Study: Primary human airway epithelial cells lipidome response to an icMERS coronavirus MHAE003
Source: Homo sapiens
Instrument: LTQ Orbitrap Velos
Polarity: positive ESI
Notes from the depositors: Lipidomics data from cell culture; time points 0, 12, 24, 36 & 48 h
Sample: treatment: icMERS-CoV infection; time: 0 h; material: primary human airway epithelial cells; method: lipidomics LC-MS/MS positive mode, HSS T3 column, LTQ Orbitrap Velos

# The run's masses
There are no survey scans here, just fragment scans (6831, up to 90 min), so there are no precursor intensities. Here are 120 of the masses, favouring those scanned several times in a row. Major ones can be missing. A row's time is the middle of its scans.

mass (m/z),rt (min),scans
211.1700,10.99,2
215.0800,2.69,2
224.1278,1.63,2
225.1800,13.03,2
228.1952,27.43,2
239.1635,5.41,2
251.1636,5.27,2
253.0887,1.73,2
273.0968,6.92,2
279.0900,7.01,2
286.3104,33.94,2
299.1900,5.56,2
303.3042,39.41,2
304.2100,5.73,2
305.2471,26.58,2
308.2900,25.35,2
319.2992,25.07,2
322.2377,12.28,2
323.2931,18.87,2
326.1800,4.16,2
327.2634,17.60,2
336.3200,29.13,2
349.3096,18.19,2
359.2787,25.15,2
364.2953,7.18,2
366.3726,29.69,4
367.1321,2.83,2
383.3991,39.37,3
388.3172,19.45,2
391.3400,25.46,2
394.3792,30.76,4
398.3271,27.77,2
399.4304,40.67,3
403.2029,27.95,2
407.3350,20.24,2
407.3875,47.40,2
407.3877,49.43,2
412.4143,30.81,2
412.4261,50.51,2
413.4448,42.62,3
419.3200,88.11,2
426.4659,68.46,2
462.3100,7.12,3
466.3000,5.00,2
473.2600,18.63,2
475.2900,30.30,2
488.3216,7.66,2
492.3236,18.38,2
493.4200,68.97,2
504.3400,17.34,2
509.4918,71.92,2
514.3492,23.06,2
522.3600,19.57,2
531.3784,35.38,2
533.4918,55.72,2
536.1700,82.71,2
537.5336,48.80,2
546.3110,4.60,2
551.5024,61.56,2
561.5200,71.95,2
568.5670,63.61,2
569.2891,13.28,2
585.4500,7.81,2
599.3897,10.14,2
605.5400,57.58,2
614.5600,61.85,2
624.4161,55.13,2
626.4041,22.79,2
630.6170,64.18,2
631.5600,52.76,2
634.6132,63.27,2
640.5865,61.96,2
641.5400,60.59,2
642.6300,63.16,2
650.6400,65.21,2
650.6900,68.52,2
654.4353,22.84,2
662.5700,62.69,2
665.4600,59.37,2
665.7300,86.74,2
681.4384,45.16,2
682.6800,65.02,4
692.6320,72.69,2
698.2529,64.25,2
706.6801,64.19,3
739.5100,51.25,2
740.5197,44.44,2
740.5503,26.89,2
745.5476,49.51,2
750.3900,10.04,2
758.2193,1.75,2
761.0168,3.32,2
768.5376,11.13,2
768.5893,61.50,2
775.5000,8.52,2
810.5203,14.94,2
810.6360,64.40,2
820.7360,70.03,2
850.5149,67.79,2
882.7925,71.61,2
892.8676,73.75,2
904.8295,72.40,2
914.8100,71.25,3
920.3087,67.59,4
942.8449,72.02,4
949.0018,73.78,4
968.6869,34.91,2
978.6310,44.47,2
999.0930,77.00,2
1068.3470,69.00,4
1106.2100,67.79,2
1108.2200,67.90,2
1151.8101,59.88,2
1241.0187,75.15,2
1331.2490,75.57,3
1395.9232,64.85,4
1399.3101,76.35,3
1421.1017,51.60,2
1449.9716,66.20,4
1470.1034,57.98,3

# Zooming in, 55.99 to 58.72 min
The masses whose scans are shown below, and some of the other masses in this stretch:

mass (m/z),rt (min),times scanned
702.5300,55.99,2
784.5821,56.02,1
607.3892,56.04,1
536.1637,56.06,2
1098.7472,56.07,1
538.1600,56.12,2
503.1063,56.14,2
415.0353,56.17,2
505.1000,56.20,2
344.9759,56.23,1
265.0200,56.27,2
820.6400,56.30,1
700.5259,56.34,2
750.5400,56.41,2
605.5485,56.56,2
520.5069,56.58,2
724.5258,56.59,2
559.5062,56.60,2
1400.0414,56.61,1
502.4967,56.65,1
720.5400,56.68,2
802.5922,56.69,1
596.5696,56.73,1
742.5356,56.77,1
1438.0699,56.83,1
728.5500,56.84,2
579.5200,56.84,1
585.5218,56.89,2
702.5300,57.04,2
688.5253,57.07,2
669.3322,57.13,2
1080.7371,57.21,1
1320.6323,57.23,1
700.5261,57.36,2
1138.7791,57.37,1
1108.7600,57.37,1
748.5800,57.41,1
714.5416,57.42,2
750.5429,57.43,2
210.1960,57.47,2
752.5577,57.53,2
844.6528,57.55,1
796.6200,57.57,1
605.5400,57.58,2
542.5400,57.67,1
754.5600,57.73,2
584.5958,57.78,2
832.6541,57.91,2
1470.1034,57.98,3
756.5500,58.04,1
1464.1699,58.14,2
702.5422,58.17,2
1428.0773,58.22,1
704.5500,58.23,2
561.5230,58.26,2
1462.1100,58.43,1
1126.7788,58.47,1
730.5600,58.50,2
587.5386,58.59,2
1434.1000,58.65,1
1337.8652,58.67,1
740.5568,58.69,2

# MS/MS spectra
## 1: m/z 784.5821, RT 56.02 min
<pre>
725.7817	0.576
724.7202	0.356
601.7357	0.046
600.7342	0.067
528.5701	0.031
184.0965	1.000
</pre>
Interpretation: Probably PC 36:3, C44H82NO8P, as [M+H]+. (p = 0.74).
Annotated peaks:
184.0965: C9H14NO3+

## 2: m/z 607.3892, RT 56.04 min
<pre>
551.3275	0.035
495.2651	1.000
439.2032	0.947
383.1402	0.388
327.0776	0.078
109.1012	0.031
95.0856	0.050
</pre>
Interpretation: C38H56O4P+; most likely C38H55O4P as [M+H]+. No structure assigned. (p = 0.86).
Annotated peaks:
95.0856: C7H11+
327.0776: C18H16O4P+
383.1402: C22H24O4P+
439.2032: C26H32O4P+
495.2651: C30H40O4P+
Ranked candidates for C38H55O4P [M+H]+:
CC(C)(C)c1ccc(OP(=O)(Oc2ccc(C(C)(C)C)cc2C(C)(C)C)Oc2ccc(C(C)(C)C)cc2C(C)(C)C)cc1 (in silico) (0.16)
(2-tert-butylphenyl) bis(2,4-ditert-butylphenyl) phosphate, CC(C)(C)c1ccc(OP(=O)(Oc2ccccc2C(C)(C)C)Oc2ccc(C(C)(C)C)cc2C(C)(C)C)c(C(C)(C)C)c1 (0.04)
none of these (0.80)

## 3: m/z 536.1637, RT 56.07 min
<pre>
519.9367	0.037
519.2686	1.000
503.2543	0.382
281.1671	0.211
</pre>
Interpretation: Likely siloxane background ion. A better scan would help confirm this. (p = 0.93)

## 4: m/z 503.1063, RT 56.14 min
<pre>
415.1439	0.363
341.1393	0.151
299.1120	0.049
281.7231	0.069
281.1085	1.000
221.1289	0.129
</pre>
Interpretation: Likely siloxane background ion. A better scan would help confirm this. (p = 0.93)

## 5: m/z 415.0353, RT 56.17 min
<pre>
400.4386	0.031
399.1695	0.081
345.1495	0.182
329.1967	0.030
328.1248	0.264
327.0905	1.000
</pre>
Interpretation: Likely inorganic or metal-containing ion. A better scan would help confirm this. (p = 0.78)

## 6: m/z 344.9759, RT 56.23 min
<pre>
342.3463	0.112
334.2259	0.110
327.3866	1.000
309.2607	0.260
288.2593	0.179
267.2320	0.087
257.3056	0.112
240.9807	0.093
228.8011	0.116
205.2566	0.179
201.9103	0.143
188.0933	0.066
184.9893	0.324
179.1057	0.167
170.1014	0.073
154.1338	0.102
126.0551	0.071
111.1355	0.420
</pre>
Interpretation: Small ions: 126.0551 C6H8NO2+.

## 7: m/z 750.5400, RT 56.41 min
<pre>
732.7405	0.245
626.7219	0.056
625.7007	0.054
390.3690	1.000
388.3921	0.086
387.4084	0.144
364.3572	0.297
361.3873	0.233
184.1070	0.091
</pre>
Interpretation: Ion formula C43H77NO7P+; adduct and structure open. A better scan would help confirm this. Some main peaks are unassigned, so the spectrum may be mixed.

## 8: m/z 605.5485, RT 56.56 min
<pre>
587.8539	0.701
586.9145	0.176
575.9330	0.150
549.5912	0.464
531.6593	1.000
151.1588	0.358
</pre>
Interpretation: Ion formula C39H73O4+; adduct and structure open. A better scan would help confirm this.

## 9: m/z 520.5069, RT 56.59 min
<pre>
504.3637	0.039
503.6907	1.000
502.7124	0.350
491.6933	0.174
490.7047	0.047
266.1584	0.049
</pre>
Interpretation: Likely inorganic or metal-containing ion. (p = 0.65)

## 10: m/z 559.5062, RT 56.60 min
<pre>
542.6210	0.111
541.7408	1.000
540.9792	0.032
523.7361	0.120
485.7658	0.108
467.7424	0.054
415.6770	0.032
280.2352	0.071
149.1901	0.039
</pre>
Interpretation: Likely inorganic or metal-containing ion. (p = 0.65)

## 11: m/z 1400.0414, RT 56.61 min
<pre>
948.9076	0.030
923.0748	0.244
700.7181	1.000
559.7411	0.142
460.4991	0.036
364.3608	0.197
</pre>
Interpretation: Ion formula C78H149N2O14P2+; adduct and structure open. Another ion of the same compound would help confirm this. Some main peaks are unassigned, so the spectrum may be mixed.

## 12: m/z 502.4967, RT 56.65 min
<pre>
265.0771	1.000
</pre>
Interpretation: Ion formula C34H64NO+; adduct and structure open. Another ion of the same compound would help confirm this.

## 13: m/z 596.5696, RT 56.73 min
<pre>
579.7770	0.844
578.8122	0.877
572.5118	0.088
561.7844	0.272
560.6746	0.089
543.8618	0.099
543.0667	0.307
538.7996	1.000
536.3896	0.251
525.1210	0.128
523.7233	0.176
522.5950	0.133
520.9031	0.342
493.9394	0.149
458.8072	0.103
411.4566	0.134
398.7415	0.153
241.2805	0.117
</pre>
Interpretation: Likely inorganic or metal-containing ion. (p = 0.65)

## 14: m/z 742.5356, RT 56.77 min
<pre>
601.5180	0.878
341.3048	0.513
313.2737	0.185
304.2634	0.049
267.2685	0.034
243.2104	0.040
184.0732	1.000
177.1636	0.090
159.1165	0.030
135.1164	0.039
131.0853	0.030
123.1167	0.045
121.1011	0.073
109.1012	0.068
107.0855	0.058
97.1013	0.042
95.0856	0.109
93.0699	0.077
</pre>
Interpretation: Ion formula C41H77NO8P+; adduct and structure open. (p = 1.00). Class: Glycerophospholipids.
Annotated peaks:
93.0699: C7H9+
95.0856: C7H11+
97.1013: C7H13+
107.0855: C8H11+
109.1012: C8H13+
121.1011: C9H13+
123.1167: C9H15+
177.1636: C13H21+
184.0732: C5H15NO4P+
243.2104: C18H27+
304.2634: C20H34NO+
313.2737: C19H37O3+
341.3048: C21H41O3+
601.5180: C39H69O4+

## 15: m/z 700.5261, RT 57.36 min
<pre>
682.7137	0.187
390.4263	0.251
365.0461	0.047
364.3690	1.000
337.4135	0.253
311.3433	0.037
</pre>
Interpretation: Best ion formula, uncertain: C39H75NO7P+. (p = 0.60)

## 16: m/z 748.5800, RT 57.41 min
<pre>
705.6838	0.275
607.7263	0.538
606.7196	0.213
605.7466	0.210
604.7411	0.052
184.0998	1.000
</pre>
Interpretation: Best ion formula, uncertain: C41H83NO8P+. A better scan would help confirm this. Some main peaks are unassigned, so the spectrum may be mixed.

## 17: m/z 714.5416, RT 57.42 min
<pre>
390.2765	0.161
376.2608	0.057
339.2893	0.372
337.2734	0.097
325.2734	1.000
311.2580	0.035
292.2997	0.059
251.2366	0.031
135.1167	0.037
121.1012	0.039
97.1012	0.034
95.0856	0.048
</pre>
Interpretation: C40H77NO7P+; most likely C40H76NO7P as [M+H]+. No structure assigned. (p = 0.99).
Annotated peaks:
95.0856: C7H11+
292.2997: C20H38N+
325.2734: C20H37O3+
337.2734: C21H37O3+
339.2893: C21H39O3+
376.2608: C19H39NO4P+
390.2765: C20H41NO4P+

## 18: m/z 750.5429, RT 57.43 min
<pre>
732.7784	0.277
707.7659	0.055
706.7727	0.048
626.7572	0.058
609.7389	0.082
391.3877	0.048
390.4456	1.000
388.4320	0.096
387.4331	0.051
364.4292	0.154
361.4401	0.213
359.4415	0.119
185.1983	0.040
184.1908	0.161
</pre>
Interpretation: Best ion formula, uncertain: C43H77NO7P+. Some main peaks are unassigned, so the spectrum may be mixed.

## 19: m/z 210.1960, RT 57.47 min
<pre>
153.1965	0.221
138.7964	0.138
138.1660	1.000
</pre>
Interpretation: Ion formula C12H24N3+; adduct and structure open. A better scan would help confirm this. Some main peaks are unassigned, so the spectrum may be mixed.

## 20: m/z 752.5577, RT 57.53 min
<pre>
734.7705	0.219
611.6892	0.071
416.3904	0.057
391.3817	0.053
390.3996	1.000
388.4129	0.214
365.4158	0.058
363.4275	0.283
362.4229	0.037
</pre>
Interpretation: Ion formula C43H79NO7P+; adduct and structure open. A better scan would help confirm this. Some main peaks are unassigned, so the spectrum may be mixed.

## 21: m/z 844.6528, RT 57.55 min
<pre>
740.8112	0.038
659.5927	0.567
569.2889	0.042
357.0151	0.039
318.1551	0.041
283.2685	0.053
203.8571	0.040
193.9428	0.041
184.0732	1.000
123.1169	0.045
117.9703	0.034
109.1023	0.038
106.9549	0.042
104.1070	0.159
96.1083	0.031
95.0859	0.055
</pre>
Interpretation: Small ions: 104.1070 C5H14NO+, 95.0859 C7H11+. Often a marker: 104.1070 (choline); isomers are possible.

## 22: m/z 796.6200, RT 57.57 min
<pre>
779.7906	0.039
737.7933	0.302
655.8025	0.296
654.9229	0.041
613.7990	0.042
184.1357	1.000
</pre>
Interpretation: Best ion formula, uncertain: C46H87NO7P+.

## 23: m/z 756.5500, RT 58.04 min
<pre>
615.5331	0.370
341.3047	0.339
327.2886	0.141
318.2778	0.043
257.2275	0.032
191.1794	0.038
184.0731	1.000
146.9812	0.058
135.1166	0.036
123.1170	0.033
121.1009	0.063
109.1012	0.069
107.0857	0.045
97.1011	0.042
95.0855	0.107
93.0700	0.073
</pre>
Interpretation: Ion formula C42H79NO8P+; adduct and structure open. (p = 1.00).
Annotated peaks:
93.0700: C7H9+
95.0855: C7H11+
97.1011: C7H13+
107.0857: C8H11+
109.1012: C8H13+
121.1009: C9H13+
184.0731: C5H15NO4P+
318.2778: C21H36NO+
327.2886: C20H39O3+
341.3047: C21H41O3+
615.5331: C40H71O4+

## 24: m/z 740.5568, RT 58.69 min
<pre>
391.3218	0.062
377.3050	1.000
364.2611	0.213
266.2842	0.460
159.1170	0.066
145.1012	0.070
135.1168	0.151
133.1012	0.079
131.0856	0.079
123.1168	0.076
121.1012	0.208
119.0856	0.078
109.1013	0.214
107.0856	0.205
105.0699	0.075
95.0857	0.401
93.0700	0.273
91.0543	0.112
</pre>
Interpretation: Ion formula C42H79NO7P+; adduct and structure open. (p = 0.99). Class: Glycerophospholipids.
Annotated peaks:
91.0543: C7H7+
93.0700: C7H9+
95.0857: C7H11+
105.0699: C8H9+
107.0856: C8H11+
109.1013: C8H13+
119.0856: C9H11+
121.1012: C9H13+
123.1168: C9H15+
131.0856: C10H11+
133.1012: C10H13+
135.1168: C10H15+
145.1012: C11H13+
159.1170: C12H15+
266.2842: C18H36N+
364.2611: C18H39NO4P+
377.3050: C24H41O3+
391.3218: C25H43O3+

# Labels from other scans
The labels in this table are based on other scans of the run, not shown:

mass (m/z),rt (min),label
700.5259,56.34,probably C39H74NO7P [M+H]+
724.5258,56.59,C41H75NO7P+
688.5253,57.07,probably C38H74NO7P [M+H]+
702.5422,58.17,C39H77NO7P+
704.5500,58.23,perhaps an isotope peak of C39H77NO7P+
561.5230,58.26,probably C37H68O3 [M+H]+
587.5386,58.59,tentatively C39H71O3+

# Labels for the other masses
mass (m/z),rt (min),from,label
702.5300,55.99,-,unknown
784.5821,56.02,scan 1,"likely PC 36:3, C44H82NO8P [M+H]+"
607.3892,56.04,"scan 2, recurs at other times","probably C38H55O4P [M+H]+ (perhaps background, or a peak's tail)"
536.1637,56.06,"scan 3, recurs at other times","probably a siloxane background ion (perhaps background, or a peak's tail)"
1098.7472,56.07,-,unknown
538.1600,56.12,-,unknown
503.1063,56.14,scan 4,probably a siloxane background ion
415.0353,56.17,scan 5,probably an inorganic or metal-containing ion
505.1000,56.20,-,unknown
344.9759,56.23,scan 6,unknown
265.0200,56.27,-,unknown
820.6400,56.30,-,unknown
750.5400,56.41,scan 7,probably C43H77NO7P+ (the spectrum may be mixed)
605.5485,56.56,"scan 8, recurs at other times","probably C39H73O4+ (perhaps background, or a peak's tail)"
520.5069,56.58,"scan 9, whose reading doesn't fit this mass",unknown
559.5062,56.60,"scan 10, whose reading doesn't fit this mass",unknown
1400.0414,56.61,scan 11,probably C78H149N2O14P2+ (the spectrum may be mixed)
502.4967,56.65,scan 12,probably C34H64NO+
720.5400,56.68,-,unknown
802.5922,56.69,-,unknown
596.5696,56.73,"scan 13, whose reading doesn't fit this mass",unknown
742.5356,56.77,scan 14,C41H77NO8P+
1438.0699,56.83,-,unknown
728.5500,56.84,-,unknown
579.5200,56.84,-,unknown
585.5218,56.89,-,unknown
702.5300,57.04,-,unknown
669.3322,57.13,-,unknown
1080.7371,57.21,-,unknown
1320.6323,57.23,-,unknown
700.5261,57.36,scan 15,tentatively C39H75NO7P+
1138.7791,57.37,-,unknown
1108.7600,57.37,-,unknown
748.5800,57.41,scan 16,tentatively C41H83NO8P+ (the spectrum may be mixed)
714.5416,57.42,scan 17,probably C40H76NO7P [M+H]+
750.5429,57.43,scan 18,tentatively C43H77NO7P+ (the spectrum may be mixed)
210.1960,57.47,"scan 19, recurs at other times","probably C12H24N3+ (the spectrum may be mixed) (perhaps background, or a peak's tail)"
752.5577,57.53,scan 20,probably C43H79NO7P+ (the spectrum may be mixed)
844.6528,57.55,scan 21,unknown
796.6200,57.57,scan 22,tentatively C46H87NO7P+
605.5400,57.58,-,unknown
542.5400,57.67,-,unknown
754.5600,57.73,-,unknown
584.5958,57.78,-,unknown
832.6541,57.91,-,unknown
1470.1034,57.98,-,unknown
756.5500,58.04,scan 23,C42H79NO8P+
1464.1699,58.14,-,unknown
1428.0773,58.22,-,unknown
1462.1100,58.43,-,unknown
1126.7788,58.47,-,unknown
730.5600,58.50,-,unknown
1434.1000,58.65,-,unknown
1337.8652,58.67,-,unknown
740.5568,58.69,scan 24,C42H79NO7P+